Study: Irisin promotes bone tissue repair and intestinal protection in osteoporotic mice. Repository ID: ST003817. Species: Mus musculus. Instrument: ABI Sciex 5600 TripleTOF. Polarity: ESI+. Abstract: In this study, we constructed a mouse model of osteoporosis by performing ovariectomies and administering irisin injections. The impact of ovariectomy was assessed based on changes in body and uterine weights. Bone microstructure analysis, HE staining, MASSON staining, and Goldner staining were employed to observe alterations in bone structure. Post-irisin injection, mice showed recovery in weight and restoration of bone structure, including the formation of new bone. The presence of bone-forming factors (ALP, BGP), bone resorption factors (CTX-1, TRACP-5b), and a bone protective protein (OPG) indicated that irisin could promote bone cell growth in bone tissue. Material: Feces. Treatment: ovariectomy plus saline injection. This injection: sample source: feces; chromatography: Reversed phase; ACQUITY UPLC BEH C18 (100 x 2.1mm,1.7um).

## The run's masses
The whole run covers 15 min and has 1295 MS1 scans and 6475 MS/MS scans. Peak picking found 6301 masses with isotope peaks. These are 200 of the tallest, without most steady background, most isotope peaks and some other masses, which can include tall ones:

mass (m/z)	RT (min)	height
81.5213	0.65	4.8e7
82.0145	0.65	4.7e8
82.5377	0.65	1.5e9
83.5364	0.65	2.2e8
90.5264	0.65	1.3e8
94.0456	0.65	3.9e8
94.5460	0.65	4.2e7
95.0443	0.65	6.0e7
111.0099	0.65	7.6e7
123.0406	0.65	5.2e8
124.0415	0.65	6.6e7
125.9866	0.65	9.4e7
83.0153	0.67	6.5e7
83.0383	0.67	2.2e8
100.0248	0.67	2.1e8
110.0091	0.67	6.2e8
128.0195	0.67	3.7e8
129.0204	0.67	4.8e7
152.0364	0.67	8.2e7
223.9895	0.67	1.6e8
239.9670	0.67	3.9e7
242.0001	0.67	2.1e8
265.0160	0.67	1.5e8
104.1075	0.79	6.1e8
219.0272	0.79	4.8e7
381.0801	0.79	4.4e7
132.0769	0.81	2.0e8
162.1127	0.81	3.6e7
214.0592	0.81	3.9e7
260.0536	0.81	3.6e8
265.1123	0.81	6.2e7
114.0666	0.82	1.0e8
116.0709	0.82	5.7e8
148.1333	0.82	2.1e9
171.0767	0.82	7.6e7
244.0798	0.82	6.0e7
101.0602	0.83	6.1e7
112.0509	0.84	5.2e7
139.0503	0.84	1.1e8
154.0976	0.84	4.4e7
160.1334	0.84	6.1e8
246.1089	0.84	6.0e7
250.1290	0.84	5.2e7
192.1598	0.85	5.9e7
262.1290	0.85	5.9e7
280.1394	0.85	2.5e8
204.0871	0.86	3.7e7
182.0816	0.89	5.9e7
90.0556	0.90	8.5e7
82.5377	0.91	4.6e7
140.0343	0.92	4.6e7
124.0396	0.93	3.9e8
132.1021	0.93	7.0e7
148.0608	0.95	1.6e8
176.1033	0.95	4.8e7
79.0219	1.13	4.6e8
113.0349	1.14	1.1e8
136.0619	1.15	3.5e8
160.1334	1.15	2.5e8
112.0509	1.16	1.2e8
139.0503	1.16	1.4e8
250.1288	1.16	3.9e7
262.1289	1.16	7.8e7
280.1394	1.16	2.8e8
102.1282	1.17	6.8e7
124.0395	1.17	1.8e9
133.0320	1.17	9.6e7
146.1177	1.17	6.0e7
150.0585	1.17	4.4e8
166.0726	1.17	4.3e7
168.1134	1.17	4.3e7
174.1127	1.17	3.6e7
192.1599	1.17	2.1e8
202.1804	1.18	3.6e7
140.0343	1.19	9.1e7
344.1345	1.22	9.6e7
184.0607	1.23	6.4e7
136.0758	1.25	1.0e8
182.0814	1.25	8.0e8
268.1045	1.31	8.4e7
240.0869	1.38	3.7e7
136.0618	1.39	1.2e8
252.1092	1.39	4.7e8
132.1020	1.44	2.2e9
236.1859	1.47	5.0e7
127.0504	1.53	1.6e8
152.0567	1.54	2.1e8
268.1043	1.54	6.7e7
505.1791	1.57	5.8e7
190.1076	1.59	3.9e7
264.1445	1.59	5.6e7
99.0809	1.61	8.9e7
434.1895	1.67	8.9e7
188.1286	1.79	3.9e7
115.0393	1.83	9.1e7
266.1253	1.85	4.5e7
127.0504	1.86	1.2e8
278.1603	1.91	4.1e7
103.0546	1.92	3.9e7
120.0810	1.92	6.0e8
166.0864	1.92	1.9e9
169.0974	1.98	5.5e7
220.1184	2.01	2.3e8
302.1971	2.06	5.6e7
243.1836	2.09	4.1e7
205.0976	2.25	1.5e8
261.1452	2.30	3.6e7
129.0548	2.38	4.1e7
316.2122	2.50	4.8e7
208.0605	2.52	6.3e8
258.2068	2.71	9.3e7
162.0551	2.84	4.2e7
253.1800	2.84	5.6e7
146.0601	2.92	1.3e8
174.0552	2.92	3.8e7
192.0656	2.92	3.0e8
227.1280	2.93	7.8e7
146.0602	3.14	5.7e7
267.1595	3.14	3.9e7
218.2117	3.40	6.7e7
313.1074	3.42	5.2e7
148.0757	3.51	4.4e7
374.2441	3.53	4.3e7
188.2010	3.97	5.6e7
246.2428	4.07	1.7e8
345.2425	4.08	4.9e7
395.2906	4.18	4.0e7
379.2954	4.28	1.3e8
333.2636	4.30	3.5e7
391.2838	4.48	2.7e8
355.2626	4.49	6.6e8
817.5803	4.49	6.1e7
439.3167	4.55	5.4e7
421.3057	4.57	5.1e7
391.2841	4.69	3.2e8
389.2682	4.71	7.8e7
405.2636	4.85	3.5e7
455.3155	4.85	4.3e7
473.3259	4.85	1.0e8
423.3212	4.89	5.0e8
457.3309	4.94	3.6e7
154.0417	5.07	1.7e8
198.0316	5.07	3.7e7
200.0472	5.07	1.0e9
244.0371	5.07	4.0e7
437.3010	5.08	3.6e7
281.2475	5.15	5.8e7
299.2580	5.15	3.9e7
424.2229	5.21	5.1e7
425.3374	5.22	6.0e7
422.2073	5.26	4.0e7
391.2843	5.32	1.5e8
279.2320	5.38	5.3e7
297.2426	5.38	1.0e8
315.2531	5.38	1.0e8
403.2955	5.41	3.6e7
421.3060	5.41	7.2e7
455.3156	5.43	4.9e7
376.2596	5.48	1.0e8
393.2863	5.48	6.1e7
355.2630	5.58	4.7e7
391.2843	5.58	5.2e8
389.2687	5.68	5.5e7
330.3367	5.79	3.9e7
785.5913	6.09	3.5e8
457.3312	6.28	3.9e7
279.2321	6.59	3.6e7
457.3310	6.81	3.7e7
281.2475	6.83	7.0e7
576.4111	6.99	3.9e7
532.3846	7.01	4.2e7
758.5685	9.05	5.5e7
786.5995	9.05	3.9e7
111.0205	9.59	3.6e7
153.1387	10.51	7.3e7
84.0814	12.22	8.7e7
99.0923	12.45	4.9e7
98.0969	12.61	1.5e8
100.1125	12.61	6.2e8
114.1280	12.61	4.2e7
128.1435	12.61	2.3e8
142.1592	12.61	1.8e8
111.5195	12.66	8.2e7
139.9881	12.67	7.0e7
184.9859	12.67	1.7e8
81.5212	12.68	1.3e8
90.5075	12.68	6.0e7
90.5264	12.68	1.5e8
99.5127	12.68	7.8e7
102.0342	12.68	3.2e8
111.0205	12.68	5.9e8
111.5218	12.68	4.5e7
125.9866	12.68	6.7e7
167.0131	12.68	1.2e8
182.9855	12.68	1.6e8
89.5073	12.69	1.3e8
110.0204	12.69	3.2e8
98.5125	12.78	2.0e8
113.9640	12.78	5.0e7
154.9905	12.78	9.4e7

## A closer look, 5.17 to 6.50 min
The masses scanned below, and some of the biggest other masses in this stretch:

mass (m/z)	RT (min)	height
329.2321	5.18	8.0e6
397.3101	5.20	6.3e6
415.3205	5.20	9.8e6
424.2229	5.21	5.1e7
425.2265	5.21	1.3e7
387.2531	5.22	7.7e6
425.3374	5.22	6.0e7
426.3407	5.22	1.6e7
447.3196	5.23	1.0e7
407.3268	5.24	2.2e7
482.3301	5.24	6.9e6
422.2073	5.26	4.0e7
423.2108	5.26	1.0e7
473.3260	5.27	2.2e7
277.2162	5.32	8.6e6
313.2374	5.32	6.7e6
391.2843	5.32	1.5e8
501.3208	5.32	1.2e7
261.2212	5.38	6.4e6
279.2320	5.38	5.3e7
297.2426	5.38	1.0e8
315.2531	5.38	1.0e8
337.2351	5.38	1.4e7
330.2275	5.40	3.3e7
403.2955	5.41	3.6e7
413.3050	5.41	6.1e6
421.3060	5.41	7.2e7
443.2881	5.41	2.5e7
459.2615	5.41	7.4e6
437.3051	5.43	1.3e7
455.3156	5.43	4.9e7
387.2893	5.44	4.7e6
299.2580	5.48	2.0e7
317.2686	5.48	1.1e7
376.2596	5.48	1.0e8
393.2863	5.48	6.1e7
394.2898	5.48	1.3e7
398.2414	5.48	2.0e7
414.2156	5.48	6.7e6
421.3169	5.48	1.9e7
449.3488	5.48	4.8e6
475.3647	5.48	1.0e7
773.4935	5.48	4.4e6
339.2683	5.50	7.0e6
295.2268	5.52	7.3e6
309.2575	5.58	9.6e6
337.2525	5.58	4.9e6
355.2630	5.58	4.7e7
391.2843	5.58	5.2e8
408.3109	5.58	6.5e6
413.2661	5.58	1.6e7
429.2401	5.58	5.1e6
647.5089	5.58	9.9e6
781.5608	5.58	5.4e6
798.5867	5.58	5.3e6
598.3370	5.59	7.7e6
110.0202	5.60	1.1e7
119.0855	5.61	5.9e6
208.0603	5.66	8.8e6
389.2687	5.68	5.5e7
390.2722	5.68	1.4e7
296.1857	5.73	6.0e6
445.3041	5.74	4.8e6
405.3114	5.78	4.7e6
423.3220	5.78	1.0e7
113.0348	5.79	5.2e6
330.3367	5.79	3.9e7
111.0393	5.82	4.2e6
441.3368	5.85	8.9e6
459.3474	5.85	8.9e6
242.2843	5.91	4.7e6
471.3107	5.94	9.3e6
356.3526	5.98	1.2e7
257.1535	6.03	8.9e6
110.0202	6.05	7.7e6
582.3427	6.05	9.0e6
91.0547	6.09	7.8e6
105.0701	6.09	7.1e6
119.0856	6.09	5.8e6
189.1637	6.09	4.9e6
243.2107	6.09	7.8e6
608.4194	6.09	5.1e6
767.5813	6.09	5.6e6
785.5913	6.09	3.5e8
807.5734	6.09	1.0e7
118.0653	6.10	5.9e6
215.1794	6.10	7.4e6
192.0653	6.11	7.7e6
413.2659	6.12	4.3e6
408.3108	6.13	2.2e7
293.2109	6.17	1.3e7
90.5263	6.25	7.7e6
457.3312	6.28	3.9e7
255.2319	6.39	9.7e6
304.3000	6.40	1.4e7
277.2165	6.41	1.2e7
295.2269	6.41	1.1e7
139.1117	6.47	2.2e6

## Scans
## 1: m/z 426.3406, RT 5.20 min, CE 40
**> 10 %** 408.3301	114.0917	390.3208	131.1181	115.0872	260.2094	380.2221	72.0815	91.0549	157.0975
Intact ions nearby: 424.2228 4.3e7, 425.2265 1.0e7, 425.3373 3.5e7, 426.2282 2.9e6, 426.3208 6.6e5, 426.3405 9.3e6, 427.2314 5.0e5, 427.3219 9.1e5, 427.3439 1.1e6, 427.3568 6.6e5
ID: Formula candidates: C25H48NO2S+ 0.68. If right, neutral C25H47NO2S, [M+H]+. Under C25H48NO2S+: assigned ions: 408.3301 C25H46NOS+, 390.3208 C25H44NS+, 114.0917 C6H12NO+, 91.0549 C7H7+, 72.0815 C4H10N+. Mass differences fit H2O to 408.3301, 2 H2O to 390.3208.

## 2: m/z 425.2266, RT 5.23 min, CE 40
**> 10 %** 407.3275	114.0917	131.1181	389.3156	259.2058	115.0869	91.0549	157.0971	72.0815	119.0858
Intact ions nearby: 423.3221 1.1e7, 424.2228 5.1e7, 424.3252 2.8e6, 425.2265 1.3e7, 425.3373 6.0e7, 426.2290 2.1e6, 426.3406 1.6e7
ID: Likely formula C24H29N3O4 ([M+H]+, ion C24H30N3O4+). Confidence 0.73. Likely class: Carboxylic acids and derivatives. The selected precursor is its M+1 isotope peak. The spectrum may be mixed.

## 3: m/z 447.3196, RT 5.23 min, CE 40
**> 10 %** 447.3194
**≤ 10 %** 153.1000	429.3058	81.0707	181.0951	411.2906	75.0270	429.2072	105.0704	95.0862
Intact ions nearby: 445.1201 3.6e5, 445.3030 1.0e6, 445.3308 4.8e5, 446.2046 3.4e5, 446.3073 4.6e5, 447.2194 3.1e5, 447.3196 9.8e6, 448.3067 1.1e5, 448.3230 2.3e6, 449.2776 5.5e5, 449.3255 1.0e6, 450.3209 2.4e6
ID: By mass alone: 105.0704 C8H9+, 95.0862 C7H11+, 81.0707 C6H9+.

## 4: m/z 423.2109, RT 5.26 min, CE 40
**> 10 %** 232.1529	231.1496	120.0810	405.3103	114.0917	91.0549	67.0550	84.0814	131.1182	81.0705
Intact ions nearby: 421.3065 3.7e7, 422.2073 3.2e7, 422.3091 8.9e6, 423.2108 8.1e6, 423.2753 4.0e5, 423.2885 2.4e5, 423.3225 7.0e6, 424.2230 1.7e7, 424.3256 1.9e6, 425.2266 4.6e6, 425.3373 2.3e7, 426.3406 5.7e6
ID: Ion formula probably C24H28N3O4+. The selected precursor is its M+1 isotope peak. Confidence 0.70.

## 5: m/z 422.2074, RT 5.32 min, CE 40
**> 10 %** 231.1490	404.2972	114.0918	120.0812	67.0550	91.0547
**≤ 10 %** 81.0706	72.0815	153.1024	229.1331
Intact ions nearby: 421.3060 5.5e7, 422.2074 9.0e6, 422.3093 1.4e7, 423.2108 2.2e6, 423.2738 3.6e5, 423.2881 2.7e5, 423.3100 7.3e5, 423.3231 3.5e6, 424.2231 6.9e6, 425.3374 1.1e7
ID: Likely formula C24H27N3O4 ([M+H]+, ion C24H28N3O4+). Confidence 0.70. The spectrum may be mixed.
Peak assignments:
  m/z 67.0550 C5H7+
  m/z 72.0815 C4H10N+
  m/z 81.0706 C6H9+
  m/z 91.0547 C7H7+
  m/z 114.0918 C6H12NO+
  m/z 120.0812 C8H10N+
  m/z 153.1024 C8H13N2O+
  m/z 231.1490 C14H19N2O+

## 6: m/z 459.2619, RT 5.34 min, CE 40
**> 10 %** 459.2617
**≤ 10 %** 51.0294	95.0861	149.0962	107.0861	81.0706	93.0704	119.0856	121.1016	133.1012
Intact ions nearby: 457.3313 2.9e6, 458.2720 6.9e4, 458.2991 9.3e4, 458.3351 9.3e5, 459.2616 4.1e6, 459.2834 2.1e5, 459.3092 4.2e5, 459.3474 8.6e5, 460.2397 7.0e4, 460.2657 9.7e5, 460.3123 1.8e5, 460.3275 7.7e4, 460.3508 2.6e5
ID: Likely formula C24H40N2O4 ([M+K]+, ion C24H40KN2O4+). This ion alone may not settle the call. Confidence 0.70.
Peak assignments:
  m/z 81.0706 C6H9+
  m/z 93.0704 C7H9+
  m/z 95.0861 C7H11+
  m/z 107.0861 C8H11+
  m/z 119.0856 C9H11+
  m/z 121.1016 C9H13+
  m/z 133.1012 C10H13+
  m/z 149.0962 C10H13O+
  m/z 459.2617 C24H40KN2O4+ precursor

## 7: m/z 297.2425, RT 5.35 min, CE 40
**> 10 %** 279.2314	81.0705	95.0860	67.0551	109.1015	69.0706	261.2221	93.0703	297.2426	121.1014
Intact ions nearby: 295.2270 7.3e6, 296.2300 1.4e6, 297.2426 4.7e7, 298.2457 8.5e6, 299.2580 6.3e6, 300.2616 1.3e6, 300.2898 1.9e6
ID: Ion formula C18H33O3+; adduct and structure open. Confidence 1.00.
Peak assignments:
  m/z 67.0551 C5H7+
  m/z 69.0706 C5H9+
  m/z 81.0705 C6H9+
  m/z 93.0703 C7H9+
  m/z 95.0860 C7H11+
  m/z 109.1015 C8H13+
  m/z 121.1014 C9H13+
  m/z 261.2221 C18H29O+ (2 H2O lost)
  m/z 297.2426 C18H33O3+ precursor

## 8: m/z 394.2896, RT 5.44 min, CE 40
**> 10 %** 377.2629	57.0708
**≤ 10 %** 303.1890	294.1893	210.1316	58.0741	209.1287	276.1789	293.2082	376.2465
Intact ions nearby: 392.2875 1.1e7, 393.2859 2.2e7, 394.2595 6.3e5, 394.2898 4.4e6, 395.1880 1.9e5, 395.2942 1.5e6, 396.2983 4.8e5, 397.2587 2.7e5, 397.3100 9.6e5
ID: Ion formula probably C21H37N4O3+. The selected precursor is its M+1 isotope peak.

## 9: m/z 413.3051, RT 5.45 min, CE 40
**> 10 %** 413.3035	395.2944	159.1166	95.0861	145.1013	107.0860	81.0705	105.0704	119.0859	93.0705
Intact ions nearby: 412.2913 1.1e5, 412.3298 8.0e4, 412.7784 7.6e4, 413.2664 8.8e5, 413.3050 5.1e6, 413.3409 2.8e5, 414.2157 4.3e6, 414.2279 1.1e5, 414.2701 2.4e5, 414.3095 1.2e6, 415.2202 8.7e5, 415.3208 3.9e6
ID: Mass differences fit H2O to 395.2944. By mass alone: 145.1013 C11H13+, 119.0859 C9H11+, 107.0860 C8H11+, 105.0704 C8H9+, 95.0861 C7H11+, 93.0705 C7H9+, 81.0705 C6H9+.

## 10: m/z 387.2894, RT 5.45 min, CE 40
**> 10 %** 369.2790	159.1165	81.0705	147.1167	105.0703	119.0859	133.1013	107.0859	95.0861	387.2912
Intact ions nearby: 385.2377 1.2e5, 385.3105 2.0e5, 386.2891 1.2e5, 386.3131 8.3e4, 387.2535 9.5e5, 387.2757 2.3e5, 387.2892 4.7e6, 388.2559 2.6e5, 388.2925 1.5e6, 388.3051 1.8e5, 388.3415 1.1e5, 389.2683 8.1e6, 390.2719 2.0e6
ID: [M+H-2H2O]+ of C25H42O5; probably COC(=O)CCC(C)C1CCC2C3C(O)C(O)C4CC(O)CCC4(C)C3CCC12C or a near isomer. Confidence 0.82. Likely class: Steroids and steroid derivatives.
Peak assignments:
  m/z 81.0705 C6H9+
  m/z 95.0861 C7H11+
  m/z 105.0703 C8H9+
  m/z 107.0859 C8H11+
  m/z 119.0859 C9H11+
  m/z 133.1013 C10H13+
  m/z 147.1167 C11H15+
  m/z 159.1165 C12H15+
  m/z 369.2790 C25H37O2+ (H2O lost)
  m/z 387.2912 C25H39O3+ precursor
Chance of each structure:
  COC(=O)CCC(C)C1CCC2C3C(O)C(O)C4CC(O)CCC4(C)C3CCC12C as [M+H-2H2O]+: 22%
  COC(=O)CCC(C)C1CCC2C3C(O)CC4(O)CC(O)CCC4(C)C3CCC12C as [M+H-2H2O]+: 8%
  COC(=O)CCC(C)C1CCC2C3CC(=O)C4CC(O)CCC4(C)C3CCC12C as [M+H-H2O]+: 4%
  none of these: 66%

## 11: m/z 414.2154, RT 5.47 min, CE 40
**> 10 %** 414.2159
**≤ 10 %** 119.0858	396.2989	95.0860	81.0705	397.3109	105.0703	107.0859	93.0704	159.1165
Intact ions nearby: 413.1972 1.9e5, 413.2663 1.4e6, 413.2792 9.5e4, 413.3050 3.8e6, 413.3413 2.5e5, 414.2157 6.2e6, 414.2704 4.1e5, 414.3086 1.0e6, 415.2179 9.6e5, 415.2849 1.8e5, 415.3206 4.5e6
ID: [M+K]+ of C21H33N3O3, probably CC(C)(C)C(=O)Nc1cc(NC(=O)C(C)(C)C)cc(NC(=O)C(C)(C)C)c1. Confidence 0.70. Likely class: Benzene and substituted derivatives. This ion alone may not settle the call.
Peak assignments:
  m/z 81.0705 C6H9+
  m/z 93.0704 C7H9+
  m/z 95.0860 C7H11+
  m/z 105.0703 C8H9+
  m/z 107.0859 C8H11+
  m/z 119.0858 C9H11+
  m/z 414.2159 C21H33KN3O3+ precursor

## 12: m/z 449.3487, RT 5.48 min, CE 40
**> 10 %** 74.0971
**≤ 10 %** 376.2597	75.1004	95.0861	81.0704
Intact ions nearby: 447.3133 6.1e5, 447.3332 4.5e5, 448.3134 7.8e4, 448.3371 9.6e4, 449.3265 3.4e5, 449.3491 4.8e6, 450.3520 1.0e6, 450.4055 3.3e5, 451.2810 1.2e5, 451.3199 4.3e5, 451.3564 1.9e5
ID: Formula candidates: C25H45N4O3+ 0.74. If right, neutral C25H44N4O3, [M+H]+. By mass alone: 74.0971 C4H12N+.

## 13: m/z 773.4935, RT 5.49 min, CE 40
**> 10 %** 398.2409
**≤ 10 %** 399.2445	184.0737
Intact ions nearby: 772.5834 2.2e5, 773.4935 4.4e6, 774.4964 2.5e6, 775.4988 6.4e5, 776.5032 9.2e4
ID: Appears at about the same time as scan 11, and the two masses fit one molecule, C21H33N3O3, as [M+K]+ there and [2M+Na]+ here. [2M+Na]+ of C21H33N3O3, probably CC(C)(C)C(=O)Nc1cc(NC(=O)C(C)(C)C)cc(NC(=O)C(C)(C)C)c1. Confidence 0.70. Likely class: Benzene and substituted derivatives. This ion alone may not settle the call.

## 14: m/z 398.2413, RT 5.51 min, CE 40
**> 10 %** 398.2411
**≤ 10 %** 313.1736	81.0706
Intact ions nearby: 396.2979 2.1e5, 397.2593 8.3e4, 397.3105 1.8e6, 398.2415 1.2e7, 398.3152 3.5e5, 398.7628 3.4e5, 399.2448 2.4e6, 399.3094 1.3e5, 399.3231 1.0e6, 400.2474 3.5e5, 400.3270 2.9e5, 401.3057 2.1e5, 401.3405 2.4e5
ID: Elutes with scan 11, and together they fit one molecule, C21H33N3O3, as [M+K]+ there and [M+Na]+ here. That would make the ion C21H33N3NaO3+.

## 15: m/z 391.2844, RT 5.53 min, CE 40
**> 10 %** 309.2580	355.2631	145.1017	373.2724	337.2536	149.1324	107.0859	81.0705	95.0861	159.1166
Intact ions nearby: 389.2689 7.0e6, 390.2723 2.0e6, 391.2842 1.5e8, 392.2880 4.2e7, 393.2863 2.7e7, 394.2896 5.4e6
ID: C24H38O4, seen as [M+H]+. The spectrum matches 12-Ketolithocholic acid, OC(=O)CCC(C)C1CCC2C3CCC4CC(O)CCC4(C)C3CC(=O)C12C (MSI level 2). Class: Steroids and steroid derivatives.
Peak assignments:
  m/z 81.0705 C6H9+
  m/z 95.0861 C7H11+
  m/z 107.0859 C8H11+
  m/z 145.1017 C11H13+
  m/z 149.1324 C11H17+
  m/z 159.1166 C12H15+
  m/z 309.2580 C23H33+
  m/z 337.2536 C24H33O+ (3 H2O lost)
  m/z 355.2631 C24H35O2+ (2 H2O lost)

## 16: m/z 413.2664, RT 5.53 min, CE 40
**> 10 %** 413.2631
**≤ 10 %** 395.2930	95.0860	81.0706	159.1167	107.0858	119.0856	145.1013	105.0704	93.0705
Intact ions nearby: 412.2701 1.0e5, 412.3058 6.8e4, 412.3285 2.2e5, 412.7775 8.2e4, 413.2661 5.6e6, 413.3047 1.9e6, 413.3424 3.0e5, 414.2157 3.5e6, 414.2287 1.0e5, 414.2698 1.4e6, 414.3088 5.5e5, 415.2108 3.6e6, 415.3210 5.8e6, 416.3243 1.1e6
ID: Appears at about the same time as scan 15, and the two masses fit one molecule, C24H38O4, as [M+H]+ there and [M+Na]+ here. Without that clue: By mass alone: 159.1167 C12H15+, 145.1013 C11H13+, 119.0856 C9H11+, 107.0858 C8H11+, 105.0704 C8H9+, 95.0860 C7H11+, 93.0705 C7H9+, 81.0706 C6H9+.

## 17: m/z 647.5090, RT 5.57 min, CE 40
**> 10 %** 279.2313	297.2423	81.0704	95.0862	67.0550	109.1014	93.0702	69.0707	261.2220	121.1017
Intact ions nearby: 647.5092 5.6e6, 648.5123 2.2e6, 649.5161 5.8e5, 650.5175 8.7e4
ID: By mass alone: 121.1017 C9H13+, 109.1014 C8H13+, 95.0862 C7H11+, 93.0702 C7H9+, 81.0704 C6H9+, 69.0707 C5H9+, 67.0550 C5H7+.

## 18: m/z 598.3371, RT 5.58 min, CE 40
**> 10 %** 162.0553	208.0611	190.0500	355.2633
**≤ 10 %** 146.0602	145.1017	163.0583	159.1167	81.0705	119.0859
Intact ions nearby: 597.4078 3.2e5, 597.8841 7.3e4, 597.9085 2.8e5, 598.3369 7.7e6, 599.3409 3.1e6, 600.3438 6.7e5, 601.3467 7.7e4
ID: Formula candidates: C34H48NO8+ 0.62. Under C34H48NO8+: peaks explained: 355.2633 C24H35O2+, 208.0611 C10H10NO4+, 190.0500 C10H8NO3+, 162.0553 C9H8NO2+, 146.0602 C9H8NO+.

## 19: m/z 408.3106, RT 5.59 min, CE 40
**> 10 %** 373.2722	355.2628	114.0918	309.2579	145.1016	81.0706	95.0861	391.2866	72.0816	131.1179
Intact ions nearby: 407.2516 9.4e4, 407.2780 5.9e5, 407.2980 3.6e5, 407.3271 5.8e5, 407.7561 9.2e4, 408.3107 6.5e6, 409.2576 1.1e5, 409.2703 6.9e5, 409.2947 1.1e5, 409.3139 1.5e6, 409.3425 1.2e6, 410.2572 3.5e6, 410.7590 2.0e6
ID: Elutes with scan 15, and the two masses fit one molecule, C24H38O4, as [M+H]+ there and [M+NH4]+ here. The ion is then C24H42NO4+.
Peak assignments:
  m/z 81.0706 C6H9+
  m/z 95.0861 C7H11+
  m/z 145.1016 C11H13+
  m/z 309.2579 C23H33+
  m/z 355.2628 C24H35O2+ (2 H2O + NH3 lost)
  m/z 391.2866 C24H39O4+ (NH3 lost)

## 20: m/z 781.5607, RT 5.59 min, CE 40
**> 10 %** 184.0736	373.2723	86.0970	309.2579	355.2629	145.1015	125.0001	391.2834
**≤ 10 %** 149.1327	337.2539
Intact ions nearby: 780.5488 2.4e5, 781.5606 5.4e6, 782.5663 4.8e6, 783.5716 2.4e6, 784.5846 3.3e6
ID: Comes out with scan 15, and together they fit one molecule, C24H38O4, as [M+H]+ there and [2M+H]+ here. Going by this scan only: By mass alone: 149.1327 C11H17+, 145.1015 C11H13+, 86.0970 C5H12N+.

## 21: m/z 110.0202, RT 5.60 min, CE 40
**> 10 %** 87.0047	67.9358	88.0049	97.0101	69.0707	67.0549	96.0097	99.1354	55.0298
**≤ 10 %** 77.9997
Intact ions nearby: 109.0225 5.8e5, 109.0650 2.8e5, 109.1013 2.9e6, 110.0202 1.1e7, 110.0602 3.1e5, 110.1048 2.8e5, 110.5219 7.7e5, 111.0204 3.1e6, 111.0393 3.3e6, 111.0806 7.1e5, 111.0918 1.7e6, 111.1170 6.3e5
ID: Unknown.

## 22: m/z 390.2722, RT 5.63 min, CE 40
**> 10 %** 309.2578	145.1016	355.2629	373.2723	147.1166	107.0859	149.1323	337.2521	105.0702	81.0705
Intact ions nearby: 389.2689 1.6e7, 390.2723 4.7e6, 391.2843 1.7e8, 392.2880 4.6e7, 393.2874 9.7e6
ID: Tentatively 3,12-Diketocholanic acid, CC(CCC(=O)O)C1CCC2C3CCC4CC(=O)CCC4(C)C3CC(=O)C12C (C24H36O4, [M+H]+). Confidence 0.60. Likely class: Steroids and steroid derivatives. The selected precursor is its M+1 isotope peak.

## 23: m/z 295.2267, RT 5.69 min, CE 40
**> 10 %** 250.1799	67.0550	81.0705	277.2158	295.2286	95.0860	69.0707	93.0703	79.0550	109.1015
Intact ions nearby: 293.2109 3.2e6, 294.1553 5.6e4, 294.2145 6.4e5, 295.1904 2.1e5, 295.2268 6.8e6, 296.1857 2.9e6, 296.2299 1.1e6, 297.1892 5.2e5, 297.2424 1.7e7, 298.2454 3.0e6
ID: Ion formula C18H31O3+; adduct and structure open. Confidence 1.00.
Peak assignments:
  m/z 67.0550 C5H7+
  m/z 69.0707 C5H9+
  m/z 79.0550 C6H7+
  m/z 81.0705 C6H9+
  m/z 93.0703 C7H9+
  m/z 95.0860 C7H11+
  m/z 109.1015 C8H13+
  m/z 295.2286 C18H31O3+ precursor

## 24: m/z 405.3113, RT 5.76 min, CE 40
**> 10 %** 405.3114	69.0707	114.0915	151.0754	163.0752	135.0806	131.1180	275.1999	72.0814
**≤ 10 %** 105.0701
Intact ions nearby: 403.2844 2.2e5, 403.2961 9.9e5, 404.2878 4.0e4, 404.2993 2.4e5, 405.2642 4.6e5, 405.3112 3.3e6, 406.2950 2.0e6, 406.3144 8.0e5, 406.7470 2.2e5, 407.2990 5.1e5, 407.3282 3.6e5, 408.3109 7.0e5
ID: Ion formula C24H41N2O3+; adduct and structure open. This ion alone may not settle the call. Confidence 0.90.
Peak assignments:
  m/z 69.0707 C5H9+
  m/z 72.0814 C4H10N+
  m/z 105.0701 C8H9+
  m/z 114.0915 C6H12NO+
  m/z 131.1180 C6H15N2O+
  m/z 135.0806 C9H11O+
  m/z 151.0754 C9H11O2+
  m/z 163.0752 C10H11O2+
  m/z 405.3114 C24H41N2O3+ precursor

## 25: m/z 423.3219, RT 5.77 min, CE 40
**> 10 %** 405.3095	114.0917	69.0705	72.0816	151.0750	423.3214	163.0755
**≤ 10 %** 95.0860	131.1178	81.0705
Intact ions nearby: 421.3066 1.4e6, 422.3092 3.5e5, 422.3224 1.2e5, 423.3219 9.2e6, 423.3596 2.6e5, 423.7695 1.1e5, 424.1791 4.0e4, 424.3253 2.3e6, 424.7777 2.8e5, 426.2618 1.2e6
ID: Ion formula C24H43N2O4+; adduct and structure open.

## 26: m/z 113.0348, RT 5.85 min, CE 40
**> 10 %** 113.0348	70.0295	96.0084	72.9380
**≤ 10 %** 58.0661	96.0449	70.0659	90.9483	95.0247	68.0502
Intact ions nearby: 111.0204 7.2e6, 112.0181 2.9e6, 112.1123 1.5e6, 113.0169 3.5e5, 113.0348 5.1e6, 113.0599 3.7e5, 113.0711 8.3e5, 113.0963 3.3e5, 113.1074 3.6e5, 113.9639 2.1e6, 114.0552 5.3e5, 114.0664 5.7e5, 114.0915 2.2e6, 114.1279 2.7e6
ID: Tentatively Uracil, O=c1cc[nH]c(=O)[nH]1 (C4H4N2O2, [M+H]+). Confidence 0.60.
Peak assignments:
  m/z 70.0295 C3H4NO+ (HNCO lost)
  m/z 95.0247 C4H3N2O+ (H2O lost)
  m/z 96.0084 C4H2NO2+ (NH3 lost)
  m/z 113.0348 C4H5N2O2+ precursor
Chance of each structure for C4H4N2O2 [M+H]+:
  Uracil, O=c1cc[nH]c(=O)[nH]1: 60%
  none of these: 40%

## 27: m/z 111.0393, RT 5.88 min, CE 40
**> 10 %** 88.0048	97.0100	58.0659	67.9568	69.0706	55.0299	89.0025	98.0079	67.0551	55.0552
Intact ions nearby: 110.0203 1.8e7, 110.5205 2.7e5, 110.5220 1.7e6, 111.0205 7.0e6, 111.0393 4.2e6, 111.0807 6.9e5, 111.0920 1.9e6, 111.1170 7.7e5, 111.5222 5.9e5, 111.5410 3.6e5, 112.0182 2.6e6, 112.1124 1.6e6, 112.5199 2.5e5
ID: No confident match or formula. The spectrum may be mixed.

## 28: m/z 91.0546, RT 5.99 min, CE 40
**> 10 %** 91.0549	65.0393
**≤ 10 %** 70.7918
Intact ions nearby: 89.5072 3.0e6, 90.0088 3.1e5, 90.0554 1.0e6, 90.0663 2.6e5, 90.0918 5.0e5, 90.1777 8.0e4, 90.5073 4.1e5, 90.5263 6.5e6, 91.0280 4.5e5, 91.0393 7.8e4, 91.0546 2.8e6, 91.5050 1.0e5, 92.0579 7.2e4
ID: Ion formula probably C7H7+. A better scan would help confirm this. Confidence 0.89. The spectrum may be mixed.
Peak assignments:
  m/z 65.0393 C5H5+ (C2H2 lost)
  m/z 91.0549 C7H7+ precursor

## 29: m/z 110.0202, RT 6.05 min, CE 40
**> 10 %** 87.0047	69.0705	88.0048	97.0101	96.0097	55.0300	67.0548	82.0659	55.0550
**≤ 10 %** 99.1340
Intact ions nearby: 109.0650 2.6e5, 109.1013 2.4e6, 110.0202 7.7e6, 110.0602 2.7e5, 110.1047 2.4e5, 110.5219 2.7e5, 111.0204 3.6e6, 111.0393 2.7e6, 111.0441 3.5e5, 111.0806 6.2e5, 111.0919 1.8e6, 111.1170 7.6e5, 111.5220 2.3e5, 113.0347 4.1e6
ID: No annotation.

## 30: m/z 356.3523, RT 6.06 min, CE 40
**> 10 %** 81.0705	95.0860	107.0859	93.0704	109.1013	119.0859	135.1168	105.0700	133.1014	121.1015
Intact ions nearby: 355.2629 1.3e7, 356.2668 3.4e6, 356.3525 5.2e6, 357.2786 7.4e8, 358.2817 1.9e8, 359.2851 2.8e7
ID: Ion formula probably C22H46NO2+. Confidence 0.52.
Peak assignments:
  m/z 81.0705 C6H9+
  m/z 93.0704 C7H9+
  m/z 95.0860 C7H11+
  m/z 105.0700 C8H9+
  m/z 107.0859 C8H11+
  m/z 109.1013 C8H13+
  m/z 119.0859 C9H11+
  m/z 121.1015 C9H13+
  m/z 133.1014 C10H13+
  m/z 135.1168 C10H15+

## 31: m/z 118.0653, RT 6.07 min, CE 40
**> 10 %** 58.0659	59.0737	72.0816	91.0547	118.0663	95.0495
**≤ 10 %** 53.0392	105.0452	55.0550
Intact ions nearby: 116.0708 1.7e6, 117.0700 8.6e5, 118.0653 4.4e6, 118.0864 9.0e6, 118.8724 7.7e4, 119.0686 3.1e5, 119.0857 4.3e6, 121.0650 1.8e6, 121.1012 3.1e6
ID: Ion formula C8H8N+; adduct and structure open. The spectrum may be mixed.

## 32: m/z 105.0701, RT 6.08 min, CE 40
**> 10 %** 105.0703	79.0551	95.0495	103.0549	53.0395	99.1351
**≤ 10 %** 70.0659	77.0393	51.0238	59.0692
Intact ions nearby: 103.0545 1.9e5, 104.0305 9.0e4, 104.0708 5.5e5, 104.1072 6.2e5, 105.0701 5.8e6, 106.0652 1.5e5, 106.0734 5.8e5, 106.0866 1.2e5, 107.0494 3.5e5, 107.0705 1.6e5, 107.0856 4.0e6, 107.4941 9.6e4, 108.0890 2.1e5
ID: Ion formula C8H9+; adduct and structure open.

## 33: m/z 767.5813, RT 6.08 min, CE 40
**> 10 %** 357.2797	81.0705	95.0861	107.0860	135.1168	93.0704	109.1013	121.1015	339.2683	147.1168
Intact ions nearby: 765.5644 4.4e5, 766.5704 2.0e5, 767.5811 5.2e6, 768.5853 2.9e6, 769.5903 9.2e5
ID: [M+H]+ of C48H78O7; a weak lead is CC(CCC(=O)OC1CCC2(C)C(CCC3C2CC(O)C2(C)C(C(C)CCC(=O)O)CCC32)C1)C1CCC2C3CCC4CC(O)CCC4(C)C3CC(O)C12C or something close to it. Confidence 0.51. Likely class: Steroids and steroid derivatives.
Peak assignments:
  m/z 81.0705 C6H9+
  m/z 93.0704 C7H9+
  m/z 95.0861 C7H11+
  m/z 107.0860 C8H11+
  m/z 109.1013 C8H13+
  m/z 121.1015 C9H13+
  m/z 135.1168 C10H15+
  m/z 147.1168 C11H15+
  m/z 339.2683 C24H35O+
  m/z 357.2797 C24H37O2+

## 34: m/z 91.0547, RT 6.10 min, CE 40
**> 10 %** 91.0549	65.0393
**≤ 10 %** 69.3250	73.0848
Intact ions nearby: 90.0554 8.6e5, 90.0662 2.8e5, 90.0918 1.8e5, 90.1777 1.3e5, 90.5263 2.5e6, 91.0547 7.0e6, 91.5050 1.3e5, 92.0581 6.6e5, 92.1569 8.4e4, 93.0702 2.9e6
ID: Ion formula probably C7H7+. Confidence 0.77.
Peak assignments:
  m/z 65.0393 C5H5+ (C2H2 lost)
  m/z 91.0549 C7H7+ precursor

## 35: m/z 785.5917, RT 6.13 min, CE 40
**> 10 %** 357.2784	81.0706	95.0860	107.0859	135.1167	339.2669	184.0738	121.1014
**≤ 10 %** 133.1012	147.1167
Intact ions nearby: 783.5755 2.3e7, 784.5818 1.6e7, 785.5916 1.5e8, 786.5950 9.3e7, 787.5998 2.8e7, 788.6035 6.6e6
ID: Ion formula C48H81O8+; adduct and structure open.

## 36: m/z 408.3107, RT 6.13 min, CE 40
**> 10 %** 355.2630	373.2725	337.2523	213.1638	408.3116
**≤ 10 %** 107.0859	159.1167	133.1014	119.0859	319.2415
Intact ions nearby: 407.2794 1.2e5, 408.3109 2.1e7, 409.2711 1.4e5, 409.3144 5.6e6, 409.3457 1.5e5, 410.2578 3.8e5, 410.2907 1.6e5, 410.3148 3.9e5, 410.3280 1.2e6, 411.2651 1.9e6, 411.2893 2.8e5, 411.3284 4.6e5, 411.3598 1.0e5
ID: [M+NH4]+ of C24H38O4; a weak lead is 7alpha-hydroxy-3-oxo-5beta-cholan-24-oate, CC(CCC(=O)O)C1CCC2C3C(O)CC4CC(=O)CCC4(C)C3CCC12C or something close to it. Confidence 0.68.
Peak assignments:
  m/z 107.0859 C8H11+
  m/z 119.0859 C9H11+
  m/z 133.1014 C10H13+
  m/z 159.1167 C12H15+
  m/z 213.1638 C16H21+
  m/z 337.2523 C24H33O+
  m/z 355.2630 C24H35O2+ (2 H2O + NH3 lost)
  m/z 408.3116 C24H42NO4+ precursor

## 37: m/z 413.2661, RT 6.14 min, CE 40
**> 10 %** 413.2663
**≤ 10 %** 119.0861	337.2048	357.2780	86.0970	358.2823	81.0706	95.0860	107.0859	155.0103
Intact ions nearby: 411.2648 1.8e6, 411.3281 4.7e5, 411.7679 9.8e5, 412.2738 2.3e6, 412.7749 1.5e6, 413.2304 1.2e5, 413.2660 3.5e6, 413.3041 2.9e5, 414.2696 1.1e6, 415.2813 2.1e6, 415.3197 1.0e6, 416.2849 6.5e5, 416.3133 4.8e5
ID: Elutes with scan 36, and together they fit one molecule, C24H38O4, as [M+NH4]+ there and [M+Na]+ here. Without that clue: By mass alone: 119.0861 C9H11+, 107.0859 C8H11+, 95.0860 C7H11+, 86.0970 C5H12N+, 81.0706 C6H9+. Possible markers: 86.0970 (leucine or isoleucine immonium).

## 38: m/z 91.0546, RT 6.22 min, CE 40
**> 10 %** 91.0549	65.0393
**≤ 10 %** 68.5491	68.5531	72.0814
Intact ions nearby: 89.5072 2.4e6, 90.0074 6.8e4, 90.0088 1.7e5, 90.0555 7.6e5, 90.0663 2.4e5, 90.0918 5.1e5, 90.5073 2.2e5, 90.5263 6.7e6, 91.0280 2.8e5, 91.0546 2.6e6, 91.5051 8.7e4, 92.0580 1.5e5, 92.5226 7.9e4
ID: Ion formula probably C7H7+. A better scan would help confirm this. Confidence 0.89. The spectrum may be mixed.
Peak assignments:
  m/z 65.0393 C5H5+ (C2H2 lost)
  m/z 91.0549 C7H7+ precursor

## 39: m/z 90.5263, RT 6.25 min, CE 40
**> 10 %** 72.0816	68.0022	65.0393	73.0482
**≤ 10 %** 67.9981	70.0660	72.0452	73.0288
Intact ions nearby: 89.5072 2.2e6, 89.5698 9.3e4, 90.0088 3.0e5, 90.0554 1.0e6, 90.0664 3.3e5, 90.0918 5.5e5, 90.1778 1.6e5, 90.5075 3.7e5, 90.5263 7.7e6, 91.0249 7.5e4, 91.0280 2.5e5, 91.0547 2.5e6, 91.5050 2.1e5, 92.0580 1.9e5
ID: No annotation.

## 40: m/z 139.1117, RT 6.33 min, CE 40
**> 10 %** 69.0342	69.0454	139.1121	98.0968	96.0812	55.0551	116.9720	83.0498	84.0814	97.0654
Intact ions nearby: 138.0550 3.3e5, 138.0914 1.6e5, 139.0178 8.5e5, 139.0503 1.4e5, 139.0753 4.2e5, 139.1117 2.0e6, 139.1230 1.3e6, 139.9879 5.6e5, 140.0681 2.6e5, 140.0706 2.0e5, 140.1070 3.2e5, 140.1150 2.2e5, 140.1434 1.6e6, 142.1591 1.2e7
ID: By mass alone: 98.0968 C6H12N+, 97.0654 C6H9O+, 96.0812 C6H10N+, 84.0814 C5H10N+, 83.0498 C5H7O+, 69.0454 C3H5N2+, 69.0342 C4H5O+, 55.0551 C4H7+. Possible markers: 84.0814 (lysine or pipecolate immonium). The spectrum may be mixed.

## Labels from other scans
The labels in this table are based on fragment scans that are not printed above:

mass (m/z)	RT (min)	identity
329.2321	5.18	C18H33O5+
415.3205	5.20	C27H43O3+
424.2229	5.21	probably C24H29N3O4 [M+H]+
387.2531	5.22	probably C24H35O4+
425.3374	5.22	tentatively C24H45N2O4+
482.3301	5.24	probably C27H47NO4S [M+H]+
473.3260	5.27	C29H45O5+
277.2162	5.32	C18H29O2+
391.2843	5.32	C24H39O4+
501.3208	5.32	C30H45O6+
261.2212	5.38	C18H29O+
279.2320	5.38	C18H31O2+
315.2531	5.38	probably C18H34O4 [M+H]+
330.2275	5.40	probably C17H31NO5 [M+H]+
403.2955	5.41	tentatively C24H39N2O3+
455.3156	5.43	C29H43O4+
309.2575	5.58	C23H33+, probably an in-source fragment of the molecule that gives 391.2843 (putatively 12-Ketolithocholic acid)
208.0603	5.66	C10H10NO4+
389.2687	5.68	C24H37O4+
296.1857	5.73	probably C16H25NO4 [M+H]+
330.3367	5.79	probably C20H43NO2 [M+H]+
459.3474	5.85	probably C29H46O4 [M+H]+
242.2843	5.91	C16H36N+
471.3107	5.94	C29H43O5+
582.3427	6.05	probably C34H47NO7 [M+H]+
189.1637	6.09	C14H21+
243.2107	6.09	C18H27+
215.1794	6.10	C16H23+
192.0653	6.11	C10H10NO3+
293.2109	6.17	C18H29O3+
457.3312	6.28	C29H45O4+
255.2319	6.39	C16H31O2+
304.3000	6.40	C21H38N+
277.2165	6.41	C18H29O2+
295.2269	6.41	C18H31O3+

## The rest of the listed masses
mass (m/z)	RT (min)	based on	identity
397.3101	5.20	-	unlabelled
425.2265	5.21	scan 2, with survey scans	probably an isotope peak of 424.2229
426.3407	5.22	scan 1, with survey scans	probably an isotope peak of 425.3374
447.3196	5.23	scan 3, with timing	probably [M+Na]+ of the molecule that gives 425.3374 (tentatively C24H44N2O4)
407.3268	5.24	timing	probably [M+H-H2O]+ of the molecule that gives 425.3374 (tentatively C24H44N2O4)
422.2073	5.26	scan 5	probably C24H27N3O4 [M+H]+ (the spectrum may be mixed)
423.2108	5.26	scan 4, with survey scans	probably an isotope peak of 422.2073
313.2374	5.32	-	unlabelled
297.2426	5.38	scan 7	C18H33O3+
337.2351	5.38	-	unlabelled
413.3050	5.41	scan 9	unlabelled
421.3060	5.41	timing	probably [M+H]+ of the molecule that gives 459.2615 (C24H40N2O4)
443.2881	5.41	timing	probably [M+Na]+ of the molecule that gives 459.2615 (C24H40N2O4)
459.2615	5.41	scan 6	probably C24H40N2O4 [M+K]+
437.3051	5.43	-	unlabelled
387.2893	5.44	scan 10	likely COC(=O)CCC(C)C1CCC2C3C(O)C(O)C4CC(O)CCC4(C)C3CCC12C or an isomer, C25H42O5 [M+H-2H2O]+
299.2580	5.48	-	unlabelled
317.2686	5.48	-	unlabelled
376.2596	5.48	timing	probably [M+H]+ of the molecule that gives 414.2156 (C21H33N3O3), usually a lab contaminant
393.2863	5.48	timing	probably [M+NH4]+ of the molecule that gives 414.2156 (C21H33N3O3), usually a lab contaminant
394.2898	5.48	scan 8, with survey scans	probably an isotope peak of 393.2863
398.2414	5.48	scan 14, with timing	probably [M+Na]+ of the molecule that gives 414.2156 (C21H33N3O3), usually a lab contaminant
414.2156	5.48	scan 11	likely CC(C)(C)C(=O)Nc1cc(NC(=O)C(C)(C)C)cc(NC(=O)C(C)(C)C)c1, C21H33N3O3 [M+K]+, usually a lab contaminant
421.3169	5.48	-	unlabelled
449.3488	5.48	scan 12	unlabelled
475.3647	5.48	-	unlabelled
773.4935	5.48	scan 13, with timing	probably [2M+Na]+ of the molecule that gives 414.2156 (C21H33N3O3), usually a lab contaminant
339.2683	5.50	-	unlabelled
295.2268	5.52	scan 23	C18H31O3+
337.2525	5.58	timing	probably an in-source fragment of the molecule that gives 391.2843 (putatively 12-Ketolithocholic acid)
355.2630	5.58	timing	probably [M+H-2H2O]+ of the molecule that gives 391.2843 (putatively 12-Ketolithocholic acid)
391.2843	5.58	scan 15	putatively 12-Ketolithocholic acid, C24H38O4 [M+H]+
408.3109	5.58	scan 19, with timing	probably [M+NH4]+ of the molecule that gives 391.2843 (putatively 12-Ketolithocholic acid)
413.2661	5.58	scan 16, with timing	probably [M+Na]+ of the molecule that gives 391.2843 (putatively 12-Ketolithocholic acid)
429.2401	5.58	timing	probably [M+K]+ of the molecule that gives 391.2843 (putatively 12-Ketolithocholic acid)
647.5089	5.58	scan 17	unlabelled
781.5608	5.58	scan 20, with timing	probably [2M+H]+ of the molecule that gives 391.2843 (putatively 12-Ketolithocholic acid)
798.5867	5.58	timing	probably [2M+NH4]+ of the molecule that gives 391.2843 (putatively 12-Ketolithocholic acid)
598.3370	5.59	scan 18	unlabelled
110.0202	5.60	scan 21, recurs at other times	unlabelled (perhaps background, or a peak's tail)
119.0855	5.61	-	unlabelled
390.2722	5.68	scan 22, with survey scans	probably an isotope peak of 389.2687
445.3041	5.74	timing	probably [M+Na]+ of the molecule that gives 423.3220 (C24H42N2O4)
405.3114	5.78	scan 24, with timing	probably [M+H-H2O]+ of the molecule that gives 423.3220 (C24H42N2O4)
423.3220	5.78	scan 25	probably C24H43N2O4+, which with 445.3041 and 405.3114 fits [M+H]+ of C24H42N2O4
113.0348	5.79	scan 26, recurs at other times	tentatively Uracil, C4H4N2O2 [M+H]+ (perhaps background, or a peak's tail)
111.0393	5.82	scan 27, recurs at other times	unlabelled (perhaps background, or a peak's tail)
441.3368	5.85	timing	probably [M+H-H2O]+ of the molecule that gives 459.3474 (C29H46O4)
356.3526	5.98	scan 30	tentatively C22H46NO2+
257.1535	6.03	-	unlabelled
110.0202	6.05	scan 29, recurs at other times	unlabelled (perhaps background, or a peak's tail)
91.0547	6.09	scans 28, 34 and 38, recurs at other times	tentatively C7H7+ (the spectrum may be mixed) (perhaps background, or a peak's tail)
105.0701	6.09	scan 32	probably C8H9+
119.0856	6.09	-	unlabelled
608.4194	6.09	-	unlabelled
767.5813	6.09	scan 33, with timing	tentatively CC(CCC(=O)OC1CCC2(C)C(CCC3C2CC(O)C2(C)C(C(C)CCC(=O)O)CCC32)C1)C1CCC2C3CCC4CC(O)CCC4(C)C3CC(O)C12C or an isomer, C48H78O7 [M+H]+, though it may just be [M+H-H2O]+ of the molecule that gives 785.5913 (C48H80O8)
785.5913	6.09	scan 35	probably C48H81O8+, which with 807.5734 fits [M+H]+ of C48H80O8
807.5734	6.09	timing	probably [M+Na]+ of the molecule that gives 785.5913 (C48H80O8)
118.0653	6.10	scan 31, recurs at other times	probably C8H8N+ (the spectrum may be mixed) (perhaps background, or a peak's tail)
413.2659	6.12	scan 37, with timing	probably [M+Na]+ of the molecule that gives 408.3108 (tentatively 7alpha-hydroxy-3-oxo-5beta-cholan-24-oate or an isomer)
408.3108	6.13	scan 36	tentatively 7alpha-hydroxy-3-oxo-5beta-cholan-24-oate or an isomer, C24H38O4 [M+NH4]+
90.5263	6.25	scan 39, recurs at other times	unlabelled (perhaps background, or a peak's tail)
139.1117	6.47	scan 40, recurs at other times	unlabelled (perhaps background, or a peak's tail)

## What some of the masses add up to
- At 5.22 min, 3 masses probably come from one molecule, C24H44N2O4: 425.3374 [M+H]+, 447.3196 [M+Na]+ and 407.3268 [M+H-H2O]+.
- At 5.41 min, 3 masses probably come from one molecule, C24H40N2O4: 459.2615 [M+K]+, 421.3060 [M+H]+ and 443.2881 [M+Na]+.
- At 5.48 min, 5 masses probably come from one molecule, likely CC(C)(C)C(=O)Nc1cc(NC(=O)C(C)(C)C)cc(NC(=O)C(C)(C)C)c1 (C21H33N3O3), usually a lab contaminant: 414.2156 [M+K]+, 376.2596 [M+H]+, 398.2414 [M+Na]+, 393.2863 [M+NH4]+ and 773.4935 [2M+Na]+.
- At 5.58 min, 9 masses probably come from one molecule, putatively 12-Ketolithocholic acid (C24H38O4): 391.2843 [M+H]+, 413.2661 [M+Na]+, 408.3109 [M+NH4]+, 429.2401 [M+K]+, 355.2630 [M+H-2H2O]+, 781.5608 [2M+H]+, 798.5867 [2M+NH4]+, 309.2575 fragment and 337.2525 fragment.
- At 5.78 min, 3 masses probably come from one molecule, C24H42N2O4: 423.3220 [M+H]+, 445.3041 [M+Na]+ and 405.3114 [M+H-H2O]+.
- At 5.85 min, 2 masses probably come from one molecule, C29H46O4: 459.3474 [M+H]+ and 441.3368 [M+H-H2O]+.
- At 6.09 min, 2 masses probably come from one molecule, C48H80O8: 785.5913 [M+H]+ and 807.5734 [M+Na]+.
- At 6.13 min, 2 masses probably come from one molecule, tentatively 7alpha-hydroxy-3-oxo-5beta-cholan-24-oate or an isomer (C24H38O4): 408.3108 [M+NH4]+ and 413.2659 [M+Na]+.